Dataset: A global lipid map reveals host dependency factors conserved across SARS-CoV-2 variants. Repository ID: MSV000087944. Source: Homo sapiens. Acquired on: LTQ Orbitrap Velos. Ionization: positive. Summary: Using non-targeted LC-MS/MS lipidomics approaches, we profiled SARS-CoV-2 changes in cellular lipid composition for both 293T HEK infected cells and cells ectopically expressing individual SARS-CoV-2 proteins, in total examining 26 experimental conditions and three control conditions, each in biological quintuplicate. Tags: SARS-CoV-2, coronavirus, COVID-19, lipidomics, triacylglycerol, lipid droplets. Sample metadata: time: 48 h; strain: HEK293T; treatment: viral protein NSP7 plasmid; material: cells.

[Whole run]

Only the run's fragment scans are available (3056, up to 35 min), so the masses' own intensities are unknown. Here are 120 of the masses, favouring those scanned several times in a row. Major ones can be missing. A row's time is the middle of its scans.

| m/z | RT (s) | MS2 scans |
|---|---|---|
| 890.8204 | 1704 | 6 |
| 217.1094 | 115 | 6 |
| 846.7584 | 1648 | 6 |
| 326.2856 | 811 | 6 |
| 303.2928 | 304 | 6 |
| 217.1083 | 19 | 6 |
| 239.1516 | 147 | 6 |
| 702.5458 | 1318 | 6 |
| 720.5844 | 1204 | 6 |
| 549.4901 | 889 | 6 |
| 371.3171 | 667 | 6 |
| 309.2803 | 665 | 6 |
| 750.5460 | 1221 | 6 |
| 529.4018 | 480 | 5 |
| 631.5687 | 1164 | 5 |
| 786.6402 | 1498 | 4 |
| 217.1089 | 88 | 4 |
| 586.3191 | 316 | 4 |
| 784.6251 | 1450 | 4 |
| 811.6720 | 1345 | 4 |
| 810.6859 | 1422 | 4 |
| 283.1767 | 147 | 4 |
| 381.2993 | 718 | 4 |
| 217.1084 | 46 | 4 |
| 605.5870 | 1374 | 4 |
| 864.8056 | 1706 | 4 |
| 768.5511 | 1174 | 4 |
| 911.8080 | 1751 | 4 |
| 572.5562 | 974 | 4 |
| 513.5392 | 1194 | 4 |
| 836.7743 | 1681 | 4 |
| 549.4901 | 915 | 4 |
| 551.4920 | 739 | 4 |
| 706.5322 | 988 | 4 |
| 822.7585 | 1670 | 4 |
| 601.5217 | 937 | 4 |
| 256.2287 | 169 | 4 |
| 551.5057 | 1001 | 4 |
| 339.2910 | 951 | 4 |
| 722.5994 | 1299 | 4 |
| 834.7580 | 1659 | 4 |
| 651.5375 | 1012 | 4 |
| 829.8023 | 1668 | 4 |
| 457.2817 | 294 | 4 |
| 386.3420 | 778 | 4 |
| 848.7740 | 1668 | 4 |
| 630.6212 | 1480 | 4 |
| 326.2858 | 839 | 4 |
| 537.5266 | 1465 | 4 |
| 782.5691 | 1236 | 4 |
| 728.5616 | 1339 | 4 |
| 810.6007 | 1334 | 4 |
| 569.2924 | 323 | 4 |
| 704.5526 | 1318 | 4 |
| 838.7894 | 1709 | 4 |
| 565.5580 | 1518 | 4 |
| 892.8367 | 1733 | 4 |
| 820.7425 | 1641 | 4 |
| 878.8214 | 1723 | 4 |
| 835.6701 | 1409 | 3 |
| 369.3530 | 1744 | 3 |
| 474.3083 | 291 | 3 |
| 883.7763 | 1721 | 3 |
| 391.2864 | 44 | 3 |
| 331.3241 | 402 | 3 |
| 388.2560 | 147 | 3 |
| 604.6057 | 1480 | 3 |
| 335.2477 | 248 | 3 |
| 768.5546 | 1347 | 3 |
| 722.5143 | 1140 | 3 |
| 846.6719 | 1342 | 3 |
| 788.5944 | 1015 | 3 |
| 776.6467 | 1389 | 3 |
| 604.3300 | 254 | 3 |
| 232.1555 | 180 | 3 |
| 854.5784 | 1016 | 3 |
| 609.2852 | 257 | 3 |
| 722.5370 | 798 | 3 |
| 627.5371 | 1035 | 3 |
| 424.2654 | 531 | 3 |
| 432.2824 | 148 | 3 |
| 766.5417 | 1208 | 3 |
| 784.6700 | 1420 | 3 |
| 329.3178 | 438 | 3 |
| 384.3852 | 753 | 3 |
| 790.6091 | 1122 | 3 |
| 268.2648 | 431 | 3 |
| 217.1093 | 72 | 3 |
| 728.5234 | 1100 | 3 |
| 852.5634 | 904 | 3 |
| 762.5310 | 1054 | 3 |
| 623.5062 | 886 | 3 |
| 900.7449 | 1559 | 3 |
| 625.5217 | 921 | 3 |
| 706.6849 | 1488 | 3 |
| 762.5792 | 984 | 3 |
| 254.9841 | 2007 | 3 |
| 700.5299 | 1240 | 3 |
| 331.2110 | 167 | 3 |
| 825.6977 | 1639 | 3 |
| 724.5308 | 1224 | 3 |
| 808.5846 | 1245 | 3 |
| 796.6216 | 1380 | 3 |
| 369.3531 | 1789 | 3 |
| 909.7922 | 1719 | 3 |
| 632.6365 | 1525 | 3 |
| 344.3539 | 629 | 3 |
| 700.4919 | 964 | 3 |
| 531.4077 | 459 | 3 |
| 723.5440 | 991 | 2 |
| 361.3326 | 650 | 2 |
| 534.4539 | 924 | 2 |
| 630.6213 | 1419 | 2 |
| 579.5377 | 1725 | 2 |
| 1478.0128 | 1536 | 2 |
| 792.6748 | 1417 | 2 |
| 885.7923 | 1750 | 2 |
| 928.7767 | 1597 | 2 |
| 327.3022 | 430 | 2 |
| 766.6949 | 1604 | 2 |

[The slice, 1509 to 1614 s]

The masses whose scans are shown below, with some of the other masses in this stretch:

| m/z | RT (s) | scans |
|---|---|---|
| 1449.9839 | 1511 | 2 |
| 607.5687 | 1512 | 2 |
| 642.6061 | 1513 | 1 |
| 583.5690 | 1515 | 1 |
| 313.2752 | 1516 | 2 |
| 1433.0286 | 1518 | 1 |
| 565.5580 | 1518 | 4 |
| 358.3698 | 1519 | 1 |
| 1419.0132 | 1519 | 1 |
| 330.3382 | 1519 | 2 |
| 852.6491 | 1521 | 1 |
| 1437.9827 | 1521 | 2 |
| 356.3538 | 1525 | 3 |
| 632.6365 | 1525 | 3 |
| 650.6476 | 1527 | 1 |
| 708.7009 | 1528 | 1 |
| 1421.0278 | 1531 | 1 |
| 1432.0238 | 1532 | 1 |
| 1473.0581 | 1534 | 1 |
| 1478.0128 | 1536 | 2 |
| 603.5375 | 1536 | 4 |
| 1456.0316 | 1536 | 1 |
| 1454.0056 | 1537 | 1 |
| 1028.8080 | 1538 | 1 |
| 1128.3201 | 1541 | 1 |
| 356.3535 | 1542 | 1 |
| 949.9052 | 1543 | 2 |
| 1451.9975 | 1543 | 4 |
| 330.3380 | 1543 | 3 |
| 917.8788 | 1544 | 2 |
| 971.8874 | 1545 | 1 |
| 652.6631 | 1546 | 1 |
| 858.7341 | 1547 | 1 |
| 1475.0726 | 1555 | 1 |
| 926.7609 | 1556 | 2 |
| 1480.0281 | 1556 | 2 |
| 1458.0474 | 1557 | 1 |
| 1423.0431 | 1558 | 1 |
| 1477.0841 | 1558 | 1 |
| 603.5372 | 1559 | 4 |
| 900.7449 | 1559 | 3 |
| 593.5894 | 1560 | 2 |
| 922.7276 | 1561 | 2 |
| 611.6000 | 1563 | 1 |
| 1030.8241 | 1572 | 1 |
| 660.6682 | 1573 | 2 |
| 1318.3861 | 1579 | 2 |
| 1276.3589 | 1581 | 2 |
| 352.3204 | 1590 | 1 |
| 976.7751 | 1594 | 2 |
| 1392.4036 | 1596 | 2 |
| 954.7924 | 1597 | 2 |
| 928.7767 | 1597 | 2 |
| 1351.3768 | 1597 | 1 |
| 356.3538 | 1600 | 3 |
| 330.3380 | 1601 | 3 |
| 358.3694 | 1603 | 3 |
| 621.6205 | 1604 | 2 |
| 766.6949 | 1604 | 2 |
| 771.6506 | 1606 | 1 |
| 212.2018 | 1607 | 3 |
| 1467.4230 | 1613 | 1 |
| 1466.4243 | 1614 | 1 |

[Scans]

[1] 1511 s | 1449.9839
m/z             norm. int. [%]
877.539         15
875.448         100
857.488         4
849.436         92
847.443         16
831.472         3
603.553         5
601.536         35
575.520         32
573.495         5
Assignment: Best ion formula, uncertain: C79H144NaO17P2+. This ion alone may not settle the call. Much of the strong signal is not assigned to this ion.

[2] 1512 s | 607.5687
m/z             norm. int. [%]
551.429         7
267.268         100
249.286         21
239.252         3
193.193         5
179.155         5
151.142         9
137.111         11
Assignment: Ion formula C39H75O4+; adduct and structure open. This scan alone may not settle the call.

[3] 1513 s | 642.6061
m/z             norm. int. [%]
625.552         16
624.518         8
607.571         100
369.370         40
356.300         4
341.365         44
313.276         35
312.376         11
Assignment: C39H80NO5+; most likely C39H76O5 as [M+NH4]+. No structure assigned. Likely class: Glycerolipids.
Peaks: 313.276 C19H37O3+ | 607.571 C39H75O4+ (loss of H2O + NH3)

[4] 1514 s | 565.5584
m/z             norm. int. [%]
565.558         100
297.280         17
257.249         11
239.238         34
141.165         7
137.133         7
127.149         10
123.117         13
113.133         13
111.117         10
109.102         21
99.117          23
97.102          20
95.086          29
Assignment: Formula candidates: C37H73O3+, score 0.86. The first would be C37H72O3 as [M+H]+. If C37H73O3+: fragments: 297.280 C19H37O2+, 257.249 C16H33O2+, 239.238 C16H31O+, 141.165 C10H21+, 137.133 C10H17+, 127.149 C9H19+, 123.117 C9H15+, 113.133 C8H17+, 111.117 C8H15+, 109.102 C8H13+, 99.117 C7H15+, 97.102 C7H13+, 95.086 C7H11+. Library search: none.

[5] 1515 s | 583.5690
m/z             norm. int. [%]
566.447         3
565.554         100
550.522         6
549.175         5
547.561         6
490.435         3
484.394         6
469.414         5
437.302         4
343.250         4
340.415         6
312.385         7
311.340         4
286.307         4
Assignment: Ion formula C37H75O4+; adduct and structure open. This scan alone may not settle the call.

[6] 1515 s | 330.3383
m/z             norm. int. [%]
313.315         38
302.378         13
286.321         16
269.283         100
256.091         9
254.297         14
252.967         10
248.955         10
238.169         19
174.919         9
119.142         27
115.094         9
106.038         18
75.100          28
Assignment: Best ion formula, uncertain: C20H44NO2+.

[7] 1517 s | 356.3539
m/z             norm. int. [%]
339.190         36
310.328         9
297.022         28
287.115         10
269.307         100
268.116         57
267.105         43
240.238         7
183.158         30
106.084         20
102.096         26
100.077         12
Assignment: Ion formula C22H46NO2+; adduct and structure open. Much of the strong signal is not assigned to this ion.

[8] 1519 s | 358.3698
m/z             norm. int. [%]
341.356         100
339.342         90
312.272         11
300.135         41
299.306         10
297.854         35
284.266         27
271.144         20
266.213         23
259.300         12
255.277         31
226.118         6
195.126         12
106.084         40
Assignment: Best ion formula, uncertain: C22H48NO2+. This scan alone may not settle the call.

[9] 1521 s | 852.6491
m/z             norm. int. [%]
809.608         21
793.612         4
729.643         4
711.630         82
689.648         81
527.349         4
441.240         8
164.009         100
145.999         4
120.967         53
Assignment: C47H92NNaO8P+; most likely C47H92NO8P as [M+Na]+. No structure assigned. Likely class: Glycerophospholipids.
Peaks: 145.999 C2H6NNaO3P+ | 164.009 C2H8NNaO4P+ | 441.240 C21H39NaO6P+ | 689.648 C45H85O4+ | 711.630 C45H84NaO4+ | 809.608 C45H87NaO8P+ (loss of C2H5N)

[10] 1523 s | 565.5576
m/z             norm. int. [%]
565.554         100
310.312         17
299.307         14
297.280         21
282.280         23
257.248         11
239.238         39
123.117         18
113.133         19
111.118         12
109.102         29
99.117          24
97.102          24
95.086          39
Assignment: Formula candidates: C37H73O3+, score 0.75. The first would be C37H72O3 as [M+H]+. If C37H73O3+: peaks explained: 297.280 C19H37O2+, 257.248 C16H33O2+, 239.238 C16H31O+, 123.117 C9H15+, 113.133 C8H17+, 111.118 C8H15+, 109.102 C8H13+, 99.117 C7H15+, 97.102 C7H13+, 95.086 C7H11+. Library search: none.

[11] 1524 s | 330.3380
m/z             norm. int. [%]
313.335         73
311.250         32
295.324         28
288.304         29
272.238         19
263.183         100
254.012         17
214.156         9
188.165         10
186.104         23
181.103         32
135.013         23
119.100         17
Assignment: C20H44NO2+; most likely C20H43NO2 as [M+H]+. No structure assigned. Much of the strong signal is not assigned to this ion.

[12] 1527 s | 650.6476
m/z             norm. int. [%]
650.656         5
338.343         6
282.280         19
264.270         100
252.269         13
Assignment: Fragments are those of a ceramide. Mass fits Cer 18:1;O2/24:0, C42H83NO3, as [M+H]+. Double-bond positions are not determined.
Peaks: 252.269 C17H34N+ | 264.270 C18H34N+ | 282.280 C18H36NO+ | 338.343 C22H44NO+ | 650.656 C42H84NO3+ precursor

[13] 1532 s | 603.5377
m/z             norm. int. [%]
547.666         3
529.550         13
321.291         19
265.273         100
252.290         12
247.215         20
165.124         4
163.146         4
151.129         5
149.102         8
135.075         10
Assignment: Best ion formula, uncertain: C39H71O4+. This scan alone may not settle the call. Much of the strong signal is not assigned to this ion.

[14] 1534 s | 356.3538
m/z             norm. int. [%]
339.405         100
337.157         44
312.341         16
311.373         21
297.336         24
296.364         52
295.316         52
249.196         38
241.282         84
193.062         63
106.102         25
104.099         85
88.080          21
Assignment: Ion formula C22H46NO2+; adduct and structure open. Much of the strong signal is not assigned to this ion.

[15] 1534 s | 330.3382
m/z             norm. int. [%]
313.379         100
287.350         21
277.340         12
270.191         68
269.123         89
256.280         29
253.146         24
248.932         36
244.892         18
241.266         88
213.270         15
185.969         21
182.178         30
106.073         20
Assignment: Ion formula C20H44NO2+; adduct and structure open. Much of the strong signal is not assigned to this ion.

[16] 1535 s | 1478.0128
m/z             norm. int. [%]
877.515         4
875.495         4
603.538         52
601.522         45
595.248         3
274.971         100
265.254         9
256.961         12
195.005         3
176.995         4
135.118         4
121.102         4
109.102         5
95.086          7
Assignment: Tentatively the lipid CL 72:5 (C81H148O17P2, [M+Na]+).
Peaks: 95.086 C7H11+ | 109.102 C8H13+ | 256.961 C3H8NaO8P2+ | 265.254 C18H33O+ | 274.971 C3H10NaO9P2+

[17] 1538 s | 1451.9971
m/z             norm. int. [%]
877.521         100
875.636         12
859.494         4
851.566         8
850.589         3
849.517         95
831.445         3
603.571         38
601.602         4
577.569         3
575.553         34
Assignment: Best ion formula, uncertain: C79H146NaO17P2+. This scan alone may not settle the call. Much of the strong signal is not assigned to this ion.

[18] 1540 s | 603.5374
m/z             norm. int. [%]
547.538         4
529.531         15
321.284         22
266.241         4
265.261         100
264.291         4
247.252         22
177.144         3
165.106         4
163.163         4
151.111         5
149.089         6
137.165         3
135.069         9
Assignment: Best ion formula, uncertain: C39H71O4+. Much of the strong signal is not assigned to this ion.

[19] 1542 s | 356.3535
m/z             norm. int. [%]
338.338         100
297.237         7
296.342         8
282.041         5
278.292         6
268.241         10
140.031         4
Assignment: Best ion formula, uncertain: C22H46NO2+.

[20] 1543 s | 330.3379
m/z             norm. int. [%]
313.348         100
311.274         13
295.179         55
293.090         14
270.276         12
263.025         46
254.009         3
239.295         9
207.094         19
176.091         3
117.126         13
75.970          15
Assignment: Best ion formula, uncertain: C20H44NO2+. Much of the strong signal is not assigned to this ion.

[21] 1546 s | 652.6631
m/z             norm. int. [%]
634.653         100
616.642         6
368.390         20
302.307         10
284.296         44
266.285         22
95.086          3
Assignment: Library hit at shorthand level: Cer 42:0;O2 | C42H85NO3 | [M+H]+. Only the total of carbons and double bonds is known.
Peaks: 95.086 C7H11+ | 266.285 C18H36N+ | 284.296 C18H38NO+ | 302.307 C18H40NO2+ | 368.390 C24H50NO+ | 616.642 C42H82NO+ (loss of 2 H2O) | 634.653 C42H84NO2+ (loss of H2O)

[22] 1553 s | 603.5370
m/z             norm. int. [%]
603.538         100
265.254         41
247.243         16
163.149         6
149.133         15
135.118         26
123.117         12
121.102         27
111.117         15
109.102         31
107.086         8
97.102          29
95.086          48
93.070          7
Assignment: Ion formula C39H71O4+; adduct and structure open.
Peaks: 93.070 C7H9+ | 95.086 C7H11+ | 97.102 C7H13+ | 107.086 C8H11+ | 109.102 C8H13+ | 111.117 C8H15+ | 121.102 C9H13+ | 123.117 C9H15+ | 135.118 C10H15+ | 149.133 C11H17+ | 163.149 C12H19+ | 247.243 C18H31+ | 265.254 C18H33O+ | 603.538 C39H71O4+ precursor

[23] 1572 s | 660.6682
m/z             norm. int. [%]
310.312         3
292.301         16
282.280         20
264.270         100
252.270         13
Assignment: Level 3: Cer 18:1;O2/26:0 | C44H87NO3 | [M+H-H2O]+. Double-bond positions are not determined.
Peaks: 252.270 C17H34N+ | 264.270 C18H34N+ | 282.280 C18H36NO+ | 292.301 C20H38N+

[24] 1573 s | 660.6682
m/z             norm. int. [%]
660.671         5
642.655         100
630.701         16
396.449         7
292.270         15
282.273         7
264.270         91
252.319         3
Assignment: Level 3: Cer 18:1;O2/26:0 | C44H87NO3 | [M+H-H2O]+. Double-bond positions are not determined.
Peaks: 264.270 C18H34N+ | 660.671 C44H86NO2+ precursor

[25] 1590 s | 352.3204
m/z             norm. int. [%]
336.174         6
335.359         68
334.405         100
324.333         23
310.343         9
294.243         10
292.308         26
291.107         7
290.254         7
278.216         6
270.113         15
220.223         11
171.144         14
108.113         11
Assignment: Best ion formula, uncertain: C20H43NNaO2+. This ion alone may not settle the call. Much of the strong signal is not assigned to this ion.

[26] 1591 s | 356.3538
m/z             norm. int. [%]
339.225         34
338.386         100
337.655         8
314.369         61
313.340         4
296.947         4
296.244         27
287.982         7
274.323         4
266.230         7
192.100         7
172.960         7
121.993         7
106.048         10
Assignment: Ion formula C22H46NO2+; adduct and structure open. Much of the strong signal is not assigned to this ion.

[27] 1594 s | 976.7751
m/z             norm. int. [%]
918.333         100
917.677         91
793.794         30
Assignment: Best ion formula, uncertain: C56H108NNaO8P+. This scan alone may not settle the call.

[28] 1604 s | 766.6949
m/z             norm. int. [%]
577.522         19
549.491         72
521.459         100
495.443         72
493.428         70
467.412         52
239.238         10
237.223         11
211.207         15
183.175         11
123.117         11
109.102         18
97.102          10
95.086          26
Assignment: [M+NH4]+ of TG 44:1, C47H88O6 (rule-based lipid annotation). Sum composition; the individual chains are not resolved.
Peaks: 95.086 C7H11+ | 97.102 C7H13+ | 109.102 C8H13+ | 123.117 C9H15+ | 183.175 C12H23O+ | 211.207 C14H27O+ | 237.223 C16H29O+ | 239.238 C16H31O+ | 467.412 C29H55O4+ | 493.428 C31H57O4+ | 495.443 C31H59O4+ | 521.459 C33H61O4+ | 549.491 C35H65O4+ | 577.522 C37H69O4+

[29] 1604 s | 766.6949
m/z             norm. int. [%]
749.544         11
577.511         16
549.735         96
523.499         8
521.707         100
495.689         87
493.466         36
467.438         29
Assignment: Best ion formula, uncertain: C47H92NO6+. Much of the strong signal is not assigned to this ion.

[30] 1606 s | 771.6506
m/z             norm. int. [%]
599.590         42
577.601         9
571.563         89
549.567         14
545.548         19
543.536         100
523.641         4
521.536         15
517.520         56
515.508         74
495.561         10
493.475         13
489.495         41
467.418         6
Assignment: Appears at about the same time as scan 28, and the two masses fit one molecule, C47H88O6, as [M+NH4]+ there and [M+Na]+ here. That would make the ion C47H88NaO6+.

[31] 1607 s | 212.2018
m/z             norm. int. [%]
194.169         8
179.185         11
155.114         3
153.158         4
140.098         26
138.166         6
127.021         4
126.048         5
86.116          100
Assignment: Best ion formula, uncertain: C13H26NO+. Much of the strong signal is not assigned to this ion.

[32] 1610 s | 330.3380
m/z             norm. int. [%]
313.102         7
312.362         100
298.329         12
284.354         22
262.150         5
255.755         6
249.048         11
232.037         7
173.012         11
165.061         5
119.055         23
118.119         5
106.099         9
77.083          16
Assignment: Best ion formula, uncertain: C20H44NO2+. Much of the strong signal is not assigned to this ion.

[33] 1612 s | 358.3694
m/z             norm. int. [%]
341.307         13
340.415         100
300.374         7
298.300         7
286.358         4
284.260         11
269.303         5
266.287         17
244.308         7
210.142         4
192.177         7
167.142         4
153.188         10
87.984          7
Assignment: Best ion formula, uncertain: C22H48NO2+. Much of the strong signal is not assigned to this ion.

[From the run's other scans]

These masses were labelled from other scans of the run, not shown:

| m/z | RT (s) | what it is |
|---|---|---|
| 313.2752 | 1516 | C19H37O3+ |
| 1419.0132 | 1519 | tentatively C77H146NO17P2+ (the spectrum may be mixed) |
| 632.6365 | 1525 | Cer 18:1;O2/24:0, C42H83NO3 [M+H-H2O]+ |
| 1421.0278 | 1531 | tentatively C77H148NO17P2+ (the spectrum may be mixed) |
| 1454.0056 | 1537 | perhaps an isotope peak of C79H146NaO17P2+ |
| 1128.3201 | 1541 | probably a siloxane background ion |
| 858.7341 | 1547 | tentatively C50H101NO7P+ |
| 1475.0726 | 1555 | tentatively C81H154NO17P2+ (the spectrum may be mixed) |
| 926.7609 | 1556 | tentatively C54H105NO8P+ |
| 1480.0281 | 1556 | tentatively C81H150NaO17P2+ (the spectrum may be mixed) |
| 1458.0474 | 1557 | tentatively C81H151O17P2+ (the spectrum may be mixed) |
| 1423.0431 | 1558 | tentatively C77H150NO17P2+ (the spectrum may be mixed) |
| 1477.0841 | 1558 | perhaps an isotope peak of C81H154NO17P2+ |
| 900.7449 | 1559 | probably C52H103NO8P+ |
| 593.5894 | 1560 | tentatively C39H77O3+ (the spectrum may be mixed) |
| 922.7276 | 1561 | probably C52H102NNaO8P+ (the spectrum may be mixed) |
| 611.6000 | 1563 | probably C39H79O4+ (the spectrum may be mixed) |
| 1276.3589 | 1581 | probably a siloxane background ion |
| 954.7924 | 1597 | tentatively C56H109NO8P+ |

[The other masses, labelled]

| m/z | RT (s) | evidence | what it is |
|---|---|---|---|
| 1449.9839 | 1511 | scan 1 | tentatively C79H144NaO17P2+ (the spectrum may be mixed) |
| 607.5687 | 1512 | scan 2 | probably C39H75O4+ |
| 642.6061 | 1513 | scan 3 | probably C39H76O5 [M+NH4]+ |
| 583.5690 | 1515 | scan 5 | probably C37H75O4+ |
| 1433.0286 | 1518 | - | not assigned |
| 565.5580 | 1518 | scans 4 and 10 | not assigned |
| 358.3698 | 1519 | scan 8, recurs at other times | tentatively C22H48NO2+ (perhaps background, or a peak's tail) |
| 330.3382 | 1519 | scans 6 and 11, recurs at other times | probably C20H43NO2 [M+H]+ (the spectrum may be mixed) (perhaps background, or a peak's tail) |
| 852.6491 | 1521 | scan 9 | probably C47H92NO8P [M+Na]+ |
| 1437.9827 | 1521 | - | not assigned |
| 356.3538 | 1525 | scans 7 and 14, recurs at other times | probably C22H46NO2+ (the spectrum may be mixed) (perhaps background, or a peak's tail) |
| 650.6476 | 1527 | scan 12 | Cer 18:1;O2/24:0, C42H83NO3 [M+H]+ |
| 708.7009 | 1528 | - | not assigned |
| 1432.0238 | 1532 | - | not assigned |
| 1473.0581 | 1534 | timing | probably [M+NH4]+ of the molecule that gives 1478.0128 (tentatively CL 72:5) |
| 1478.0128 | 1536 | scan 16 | tentatively CL 72:5, C81H148O17P2 [M+Na]+ |
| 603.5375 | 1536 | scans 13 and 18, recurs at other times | tentatively C39H71O4+ (the spectrum may be mixed) (perhaps background, or a peak's tail) |
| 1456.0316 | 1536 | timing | probably [M+H]+ of the molecule that gives 1478.0128 (tentatively CL 72:5) |
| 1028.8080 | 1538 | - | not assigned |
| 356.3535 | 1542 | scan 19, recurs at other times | tentatively C22H46NO2+ (perhaps background, or a peak's tail) |
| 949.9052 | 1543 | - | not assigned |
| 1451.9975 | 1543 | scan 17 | tentatively C79H146NaO17P2+ (the spectrum may be mixed) |
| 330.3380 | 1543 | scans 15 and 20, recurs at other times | probably C20H44NO2+ (the spectrum may be mixed) (perhaps background, or a peak's tail) |
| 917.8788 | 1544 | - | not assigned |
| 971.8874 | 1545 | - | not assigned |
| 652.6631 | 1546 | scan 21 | putatively Cer 42:0;O2, C42H85NO3 [M+H]+ |
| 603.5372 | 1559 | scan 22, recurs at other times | C39H71O4+ (perhaps background, or a peak's tail) |
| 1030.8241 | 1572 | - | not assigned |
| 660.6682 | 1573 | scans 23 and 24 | Cer 18:1;O2/26:0, C44H87NO3 [M+H-H2O]+ |
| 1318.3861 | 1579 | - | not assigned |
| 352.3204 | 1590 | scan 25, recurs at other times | tentatively C20H43NNaO2+ (the spectrum may be mixed) (perhaps background, or a peak's tail) |
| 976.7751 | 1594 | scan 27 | tentatively C56H108NNaO8P+ |
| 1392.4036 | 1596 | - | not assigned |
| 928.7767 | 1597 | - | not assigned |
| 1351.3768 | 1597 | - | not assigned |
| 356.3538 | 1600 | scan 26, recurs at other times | probably C22H46NO2+ (the spectrum may be mixed) (perhaps background, or a peak's tail) |
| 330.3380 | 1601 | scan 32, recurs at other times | tentatively C20H44NO2+ (the spectrum may be mixed) (perhaps background, or a peak's tail) |
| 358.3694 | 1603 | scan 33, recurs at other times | tentatively C22H48NO2+ (the spectrum may be mixed) (perhaps background, or a peak's tail) |
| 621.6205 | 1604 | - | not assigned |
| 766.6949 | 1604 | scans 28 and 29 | TG 44:1, C47H88O6 [M+NH4]+ |
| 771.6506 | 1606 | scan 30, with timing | probably [M+Na]+ of the molecule that gives 766.6949 (TG 44:1) |
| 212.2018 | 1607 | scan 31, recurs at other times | tentatively C13H26NO+ (the spectrum may be mixed) (perhaps background, or a peak's tail) |
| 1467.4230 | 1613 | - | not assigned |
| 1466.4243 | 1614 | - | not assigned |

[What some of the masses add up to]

- At 1536 s, 3 masses probably come from one molecule, tentatively CL 72:5 (C81H148O17P2): 1478.0128 [M+Na]+, 1456.0316 [M+H]+ and 1473.0581 [M+NH4]+.
- At 1604 s, 2 masses probably come from one molecule, TG 44:1 (C47H88O6): 766.6949 [M+NH4]+ and 771.6506 [M+Na]+.